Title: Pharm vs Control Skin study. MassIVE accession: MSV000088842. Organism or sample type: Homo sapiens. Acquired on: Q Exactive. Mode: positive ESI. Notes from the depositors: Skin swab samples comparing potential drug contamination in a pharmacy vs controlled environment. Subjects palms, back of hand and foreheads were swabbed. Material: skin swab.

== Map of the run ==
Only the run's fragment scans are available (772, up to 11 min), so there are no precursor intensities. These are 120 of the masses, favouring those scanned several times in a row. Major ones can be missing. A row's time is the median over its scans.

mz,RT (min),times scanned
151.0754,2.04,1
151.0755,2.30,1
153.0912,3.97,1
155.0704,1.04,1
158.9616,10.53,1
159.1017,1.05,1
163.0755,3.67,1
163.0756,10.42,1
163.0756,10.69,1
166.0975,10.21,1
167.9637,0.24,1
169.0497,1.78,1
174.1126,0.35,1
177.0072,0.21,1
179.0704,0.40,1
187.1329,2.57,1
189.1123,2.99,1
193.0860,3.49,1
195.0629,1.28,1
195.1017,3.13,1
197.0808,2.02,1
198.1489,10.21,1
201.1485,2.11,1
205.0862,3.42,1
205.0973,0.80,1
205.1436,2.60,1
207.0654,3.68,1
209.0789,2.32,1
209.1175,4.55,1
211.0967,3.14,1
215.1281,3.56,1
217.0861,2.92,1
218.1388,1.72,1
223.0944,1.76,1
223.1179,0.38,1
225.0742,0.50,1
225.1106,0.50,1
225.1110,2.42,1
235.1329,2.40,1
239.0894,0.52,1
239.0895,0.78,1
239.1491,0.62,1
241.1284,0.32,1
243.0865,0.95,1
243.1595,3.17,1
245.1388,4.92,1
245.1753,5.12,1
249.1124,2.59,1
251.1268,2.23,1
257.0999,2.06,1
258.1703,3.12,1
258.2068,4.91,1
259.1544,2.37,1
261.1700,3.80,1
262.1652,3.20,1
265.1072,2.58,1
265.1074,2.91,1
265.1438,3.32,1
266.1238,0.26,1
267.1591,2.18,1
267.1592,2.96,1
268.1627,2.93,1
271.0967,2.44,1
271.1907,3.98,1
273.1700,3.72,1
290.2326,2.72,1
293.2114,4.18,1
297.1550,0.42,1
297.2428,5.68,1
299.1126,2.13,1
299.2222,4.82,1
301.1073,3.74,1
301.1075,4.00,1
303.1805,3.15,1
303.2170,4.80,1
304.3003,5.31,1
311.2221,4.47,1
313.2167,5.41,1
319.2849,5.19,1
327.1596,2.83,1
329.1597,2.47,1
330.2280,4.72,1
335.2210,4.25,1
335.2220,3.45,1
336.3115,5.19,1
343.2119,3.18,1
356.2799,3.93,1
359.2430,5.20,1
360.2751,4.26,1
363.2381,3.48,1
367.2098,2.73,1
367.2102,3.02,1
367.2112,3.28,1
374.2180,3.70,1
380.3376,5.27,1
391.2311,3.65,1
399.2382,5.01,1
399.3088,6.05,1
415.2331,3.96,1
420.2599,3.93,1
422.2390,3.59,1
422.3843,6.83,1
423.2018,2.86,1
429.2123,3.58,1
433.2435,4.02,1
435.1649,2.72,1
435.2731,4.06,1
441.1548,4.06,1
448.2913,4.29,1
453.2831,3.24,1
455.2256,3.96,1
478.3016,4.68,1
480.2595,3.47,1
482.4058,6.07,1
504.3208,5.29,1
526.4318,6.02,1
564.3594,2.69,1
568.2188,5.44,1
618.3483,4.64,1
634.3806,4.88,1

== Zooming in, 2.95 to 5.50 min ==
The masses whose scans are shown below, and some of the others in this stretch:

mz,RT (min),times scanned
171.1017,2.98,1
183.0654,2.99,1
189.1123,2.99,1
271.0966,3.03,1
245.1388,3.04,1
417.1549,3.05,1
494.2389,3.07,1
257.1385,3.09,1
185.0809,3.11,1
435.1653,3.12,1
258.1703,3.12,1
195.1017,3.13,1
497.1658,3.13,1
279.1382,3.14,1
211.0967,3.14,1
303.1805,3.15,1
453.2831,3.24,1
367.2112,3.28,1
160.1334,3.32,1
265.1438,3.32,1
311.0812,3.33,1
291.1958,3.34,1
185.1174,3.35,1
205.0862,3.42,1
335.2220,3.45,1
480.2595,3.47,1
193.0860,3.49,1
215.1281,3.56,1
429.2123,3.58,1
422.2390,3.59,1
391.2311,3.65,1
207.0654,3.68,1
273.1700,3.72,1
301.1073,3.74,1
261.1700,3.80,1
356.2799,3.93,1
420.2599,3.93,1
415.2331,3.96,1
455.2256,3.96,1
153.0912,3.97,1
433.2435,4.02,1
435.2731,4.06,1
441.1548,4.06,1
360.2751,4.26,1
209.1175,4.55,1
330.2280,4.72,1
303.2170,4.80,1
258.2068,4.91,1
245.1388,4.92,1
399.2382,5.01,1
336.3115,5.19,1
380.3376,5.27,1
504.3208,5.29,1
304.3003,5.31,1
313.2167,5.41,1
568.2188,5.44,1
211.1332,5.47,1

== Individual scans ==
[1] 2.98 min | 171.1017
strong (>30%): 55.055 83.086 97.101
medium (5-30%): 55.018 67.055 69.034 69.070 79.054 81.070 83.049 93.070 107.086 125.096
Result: Fragment formulas: 125.096 C8H13O+, 107.086 C8H11+, 97.101 C7H13+, 83.086 C6H11+, 79.054 C6H7+, 55.055 C4H7+. The ion is C9H15O3+. Class: Lactones.

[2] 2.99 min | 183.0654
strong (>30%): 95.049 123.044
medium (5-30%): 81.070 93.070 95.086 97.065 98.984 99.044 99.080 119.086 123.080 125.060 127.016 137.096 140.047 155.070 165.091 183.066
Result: Assigned ions: 155.070 C8H11O3+, 123.044 C7H7O2+, 95.049 C6H7O+. C9H10O4, [M+H]+: Syringaldehyde or an isomer (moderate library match). COc1cc(C=O)cc(OC)c1O. (Benzenoids / Phenols)

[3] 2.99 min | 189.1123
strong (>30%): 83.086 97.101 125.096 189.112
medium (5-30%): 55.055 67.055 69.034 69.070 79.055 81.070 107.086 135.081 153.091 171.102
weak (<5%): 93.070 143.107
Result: Assigned product ions: 125.096 C8H13O+, 97.101 C7H13+, 83.086 C6H11+, 55.055 C4H7+. Azelaic acid, C9H16O4, [M+H]+, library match (level 2). SMILES O=C(O)CCCCCCCC(=O)O Shorthand FA 9:1;O2. Compound class: Lipids and lipid-like molecules > Fatty Acyls.

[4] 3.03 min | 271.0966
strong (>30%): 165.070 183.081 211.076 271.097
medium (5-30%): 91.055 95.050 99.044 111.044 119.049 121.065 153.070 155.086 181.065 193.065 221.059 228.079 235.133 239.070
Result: Peaks explained: 211.076 C14H11O2+, 183.081 C13H11O+, 165.070 C13H9+, 119.049 C8H7O+. The ion is C16H15O4+. Class: Stilbenes.

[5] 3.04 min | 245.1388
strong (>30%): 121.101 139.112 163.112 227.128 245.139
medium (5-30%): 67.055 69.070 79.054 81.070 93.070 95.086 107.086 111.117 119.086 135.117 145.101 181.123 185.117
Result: Assigned product ions: 163.112 C11H15O+, 121.101 C9H13+. Ion C12H21O5+, likely [M+H]+ of C12H20O5; structure open.
Ranked candidates for C12H20O5 [M+H]+:
  Pandangolide 1a, CC1CCCCCC(O)C(=O)C(O)CC(=O)O1: 0.09
  6-[5-(carboxymethyl)oxolan-2-yl]hexanoic acid, O=C(O)CCCCCC1CCC(CC(=O)O)O1: 0.05
  O=C(O)CCCCCCCC1OC(=O)CC1O: 0.03
  none of these: 0.83

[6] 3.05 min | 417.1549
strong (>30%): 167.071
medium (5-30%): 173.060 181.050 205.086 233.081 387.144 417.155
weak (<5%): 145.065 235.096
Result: Fragment formulas: 387.144 C21H23O7+, 233.081 C13H13O4+, 205.086 C12H13O3+, 181.050 C9H9O4+, 173.060 C11H9O2+, 167.071 C9H11O3+. The ion is C22H25O8+. Class: Furanoid lignans.

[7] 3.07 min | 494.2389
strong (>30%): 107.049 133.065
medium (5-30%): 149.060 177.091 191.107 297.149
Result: Peaks explained: 297.149 C19H21O3+, 133.065 C9H9O+, 107.049 C7H7O+. Level 2: 1,7-bis(4-hydroxyphenyl)-5-[(2R,3R,4S,5S,6R)-3,4,5-trihydroxy-6-(hydroxymethyl)oxan-2-yl]oxyheptan-3-one | C25H32O9 | [M+NH4]+ | O=C(CCc1ccc(O)cc1)CC(CCc1ccc(O)cc1)OC1OC(CO)C(O)C(O)C1O Stereochemistry is not determined. (Phenylpropanoids and polyketides > Diarylheptanoids)

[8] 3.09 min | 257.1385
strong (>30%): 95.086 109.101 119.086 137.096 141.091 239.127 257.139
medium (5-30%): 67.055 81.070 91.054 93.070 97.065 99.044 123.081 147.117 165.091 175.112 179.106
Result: Assigned ions: 141.091 C8H13O2+, 137.096 C9H13O+, 95.086 C7H11+. Ion C13H21O5+, likely [M+H]+ of C13H20O5; structure open.
Ranked candidates for C13H20O5 [M+H]+:
  CC1CC(C)(C2OC(=O)C(C)C(O)C2C)OC1=O: 0.11
  none of these: 0.89

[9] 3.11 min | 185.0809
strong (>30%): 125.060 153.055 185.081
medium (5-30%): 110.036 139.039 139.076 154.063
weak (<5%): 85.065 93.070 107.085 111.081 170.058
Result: The ion is C9H13O4+. Class: Phenols.

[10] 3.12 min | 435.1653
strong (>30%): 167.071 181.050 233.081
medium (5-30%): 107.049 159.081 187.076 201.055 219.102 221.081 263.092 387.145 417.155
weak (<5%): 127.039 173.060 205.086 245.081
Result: Assigned product ions: 417.155 C22H25O8+, 233.081 C13H13O4+, 187.076 C12H11O2+, 181.050 C9H9O4+, 167.071 C9H11O3+, 107.049 C7H7O+. Ion C22H27O9+, likely [M+H]+ of C22H26O9; structure open. Class: Furanoid lignans.
Ranked candidates for C22H26O9 [M+H]+:
  Ciwujiatone, COc1cc(C(=O)C2COC(c3cc(OC)c(O)c(OC)c3)C2CO)cc(OC)c1O: 0.45
  COc1cc(C2OCC3C2COC3(O)c2cc(OC)c(O)c(OC)c2)cc(OC)c1O (in silico): 0.03
  none of these: 0.52

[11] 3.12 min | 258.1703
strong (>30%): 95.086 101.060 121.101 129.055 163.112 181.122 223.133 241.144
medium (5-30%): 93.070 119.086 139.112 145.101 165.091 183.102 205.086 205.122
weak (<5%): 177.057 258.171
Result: Fragment formulas: 121.101 C9H13+, 95.086 C7H11+. The ion is C13H24NO4+.

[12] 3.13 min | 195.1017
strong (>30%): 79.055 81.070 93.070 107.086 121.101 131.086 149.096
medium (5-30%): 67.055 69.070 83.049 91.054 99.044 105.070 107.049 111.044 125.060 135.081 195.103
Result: Assigned ions: 149.096 C10H13O+, 131.086 C10H11+, 121.101 C9H13+, 93.070 C7H9+. The ion is C11H15O3+.

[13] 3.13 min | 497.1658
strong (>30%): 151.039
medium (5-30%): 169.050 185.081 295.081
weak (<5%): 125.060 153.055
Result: The ion is C23H29O12+. Class: Tannins.

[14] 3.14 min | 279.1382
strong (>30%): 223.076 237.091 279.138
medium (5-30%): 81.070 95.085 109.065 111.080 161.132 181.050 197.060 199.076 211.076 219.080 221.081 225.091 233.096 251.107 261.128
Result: Fragment formulas: 261.128 C19H17O+, 251.107 C17H15O2+, 237.091 C16H13O2+, 225.091 C15H13O2+, 223.076 C15H11O2+, 211.076 C14H11O2+. The ion is C19H19O2+.

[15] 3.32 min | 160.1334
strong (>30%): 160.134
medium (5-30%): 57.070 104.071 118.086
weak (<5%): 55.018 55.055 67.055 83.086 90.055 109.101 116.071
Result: Assigned product ions: 118.086 C5H12NO2+, 104.071 C4H10NO2+, 90.055 C3H8NO2+, 67.055 C5H7+, 57.070 C4H9+, 55.055 C4H7+. The ion is C8H18NO2+.

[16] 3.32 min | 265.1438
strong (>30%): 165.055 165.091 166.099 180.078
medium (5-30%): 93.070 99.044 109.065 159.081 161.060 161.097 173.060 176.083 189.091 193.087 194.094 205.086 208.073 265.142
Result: Assigned ions: 193.087 C11H13O3+, 165.091 C10H13O2+, 165.055 C9H9O3+, 159.081 C11H11O+. The ion is C15H21O4+.

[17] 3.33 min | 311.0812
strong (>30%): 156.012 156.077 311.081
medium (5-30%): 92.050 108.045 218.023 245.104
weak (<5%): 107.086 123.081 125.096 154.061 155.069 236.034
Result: Fragments: 245.104 C12H13N4O2+, 218.023 C6H8N3O4S+, 156.077 C6H10N3O2+, 156.012 C6H6NO2S+, 108.045 C6H6NO+, 92.050 C6H6N+. Neutral formula C12H14N4O4S ([M+H]+); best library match Sulfadimethoxine, SMILES Nc1ccc(S(=O)(=O)Nc2cc(OC)nc(OC)n2)cc1. Could also be Sulfadoxine (COc1ncnc(NS(=O)(=O)c2ccc(N)cc2)c1OC). Belongs to Benzenoids > Benzene and substituted derivatives.

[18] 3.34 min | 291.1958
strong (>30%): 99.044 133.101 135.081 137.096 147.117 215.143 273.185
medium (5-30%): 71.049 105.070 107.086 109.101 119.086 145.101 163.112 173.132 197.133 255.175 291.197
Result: Fragment formulas: 147.117 C11H15+, 137.096 C9H13O+, 99.044 C5H7O2+. Ion C18H27O3+, likely [M+H]+ of C18H26O3; structure open.

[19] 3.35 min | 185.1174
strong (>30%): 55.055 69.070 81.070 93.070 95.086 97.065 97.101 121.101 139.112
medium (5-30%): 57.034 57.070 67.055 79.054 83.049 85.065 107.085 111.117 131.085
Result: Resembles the [M+H]+ spectrum of Allyl hexanoate (C=CCOC(=O)CCCCC, m/z 157.1223); the precursor differs by +CO. Likely C10H16O3, observed as [M+H]+. The scaffold is a hypothesis.

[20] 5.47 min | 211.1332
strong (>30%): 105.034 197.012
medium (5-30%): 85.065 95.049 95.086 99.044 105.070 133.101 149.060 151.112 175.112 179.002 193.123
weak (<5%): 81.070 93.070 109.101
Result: Fragments: 105.034 C7H5O+, 99.044 C5H7O2+. Ion C12H19O3+, likely [M+H]+ of C12H18O3; structure open.

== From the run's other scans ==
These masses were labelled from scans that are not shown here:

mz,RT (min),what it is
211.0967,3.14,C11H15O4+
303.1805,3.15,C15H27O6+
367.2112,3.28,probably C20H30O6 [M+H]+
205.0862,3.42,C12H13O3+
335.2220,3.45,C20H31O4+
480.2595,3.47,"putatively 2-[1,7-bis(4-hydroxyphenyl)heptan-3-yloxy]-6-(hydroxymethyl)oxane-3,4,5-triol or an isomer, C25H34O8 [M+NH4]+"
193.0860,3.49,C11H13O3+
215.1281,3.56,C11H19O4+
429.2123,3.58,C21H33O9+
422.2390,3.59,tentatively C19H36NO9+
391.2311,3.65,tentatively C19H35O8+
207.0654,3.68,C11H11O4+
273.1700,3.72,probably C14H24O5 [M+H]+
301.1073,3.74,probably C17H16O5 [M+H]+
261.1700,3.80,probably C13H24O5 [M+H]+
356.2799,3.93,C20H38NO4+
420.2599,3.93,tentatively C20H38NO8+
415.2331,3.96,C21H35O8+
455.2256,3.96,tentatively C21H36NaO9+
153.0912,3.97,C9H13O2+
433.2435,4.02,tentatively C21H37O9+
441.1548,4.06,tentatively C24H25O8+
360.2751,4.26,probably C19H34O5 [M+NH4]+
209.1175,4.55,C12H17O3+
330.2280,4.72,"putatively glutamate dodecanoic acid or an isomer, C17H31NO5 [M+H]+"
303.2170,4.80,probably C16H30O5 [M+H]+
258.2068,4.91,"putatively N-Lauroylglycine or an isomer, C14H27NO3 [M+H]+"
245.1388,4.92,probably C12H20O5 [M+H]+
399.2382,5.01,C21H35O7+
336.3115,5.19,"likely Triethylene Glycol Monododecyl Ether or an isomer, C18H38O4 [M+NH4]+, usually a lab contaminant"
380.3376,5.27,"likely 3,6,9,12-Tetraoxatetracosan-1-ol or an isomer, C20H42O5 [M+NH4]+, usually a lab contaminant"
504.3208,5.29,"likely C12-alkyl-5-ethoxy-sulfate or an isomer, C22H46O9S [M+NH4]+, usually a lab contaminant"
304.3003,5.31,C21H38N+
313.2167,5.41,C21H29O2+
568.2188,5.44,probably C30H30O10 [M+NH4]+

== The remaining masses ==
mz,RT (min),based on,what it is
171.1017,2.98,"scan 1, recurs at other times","C9H15O3+ (perhaps background, or a peak's tail)"
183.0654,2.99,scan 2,"tentatively Syringaldehyde or an isomer, C9H10O4 [M+H]+"
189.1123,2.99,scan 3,"putatively Azelaic acid, C9H16O4 [M+H]+"
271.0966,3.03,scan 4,C16H15O4+
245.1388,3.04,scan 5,probably C12H20O5 [M+H]+
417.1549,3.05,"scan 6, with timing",probably [M+H-H2O]+ of the molecule that gives 435.1653 (C22H26O9)
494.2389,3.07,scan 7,"putatively 1,7-bis(4-hydroxyphenyl)-5-[(2R,3R,4S,5S,6R)-3,4,5-trihydroxy-6-(hydroxymethyl)oxan-2-yl]oxyheptan-3-one or an isomer, C25H32O9 [M+NH4]+"
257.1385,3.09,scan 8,probably C13H20O5 [M+H]+
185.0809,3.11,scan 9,C9H13O4+
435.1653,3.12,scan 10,probably C22H26O9 [M+H]+
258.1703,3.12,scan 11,C13H24NO4+
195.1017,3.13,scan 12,C11H15O3+
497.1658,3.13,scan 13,C23H29O12+
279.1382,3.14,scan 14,C19H19O2+
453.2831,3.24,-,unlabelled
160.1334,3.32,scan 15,C8H18NO2+
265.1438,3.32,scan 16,C15H21O4+
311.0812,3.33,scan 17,"putatively Sulfadimethoxine or an isomer, C12H14N4O4S [M+H]+, often an added standard"
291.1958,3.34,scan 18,probably C18H26O3 [M+H]+
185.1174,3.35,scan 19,probably C10H16O3 [M+H]+
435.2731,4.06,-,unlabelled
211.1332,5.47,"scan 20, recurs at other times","probably C12H18O3 [M+H]+ (perhaps background, or a peak's tail)"

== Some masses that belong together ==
- At 3.12 min, 2 masses probably come from one molecule, C22H26O9: 435.1653 [M+H]+ and 417.1549 [M+H-H2O]+.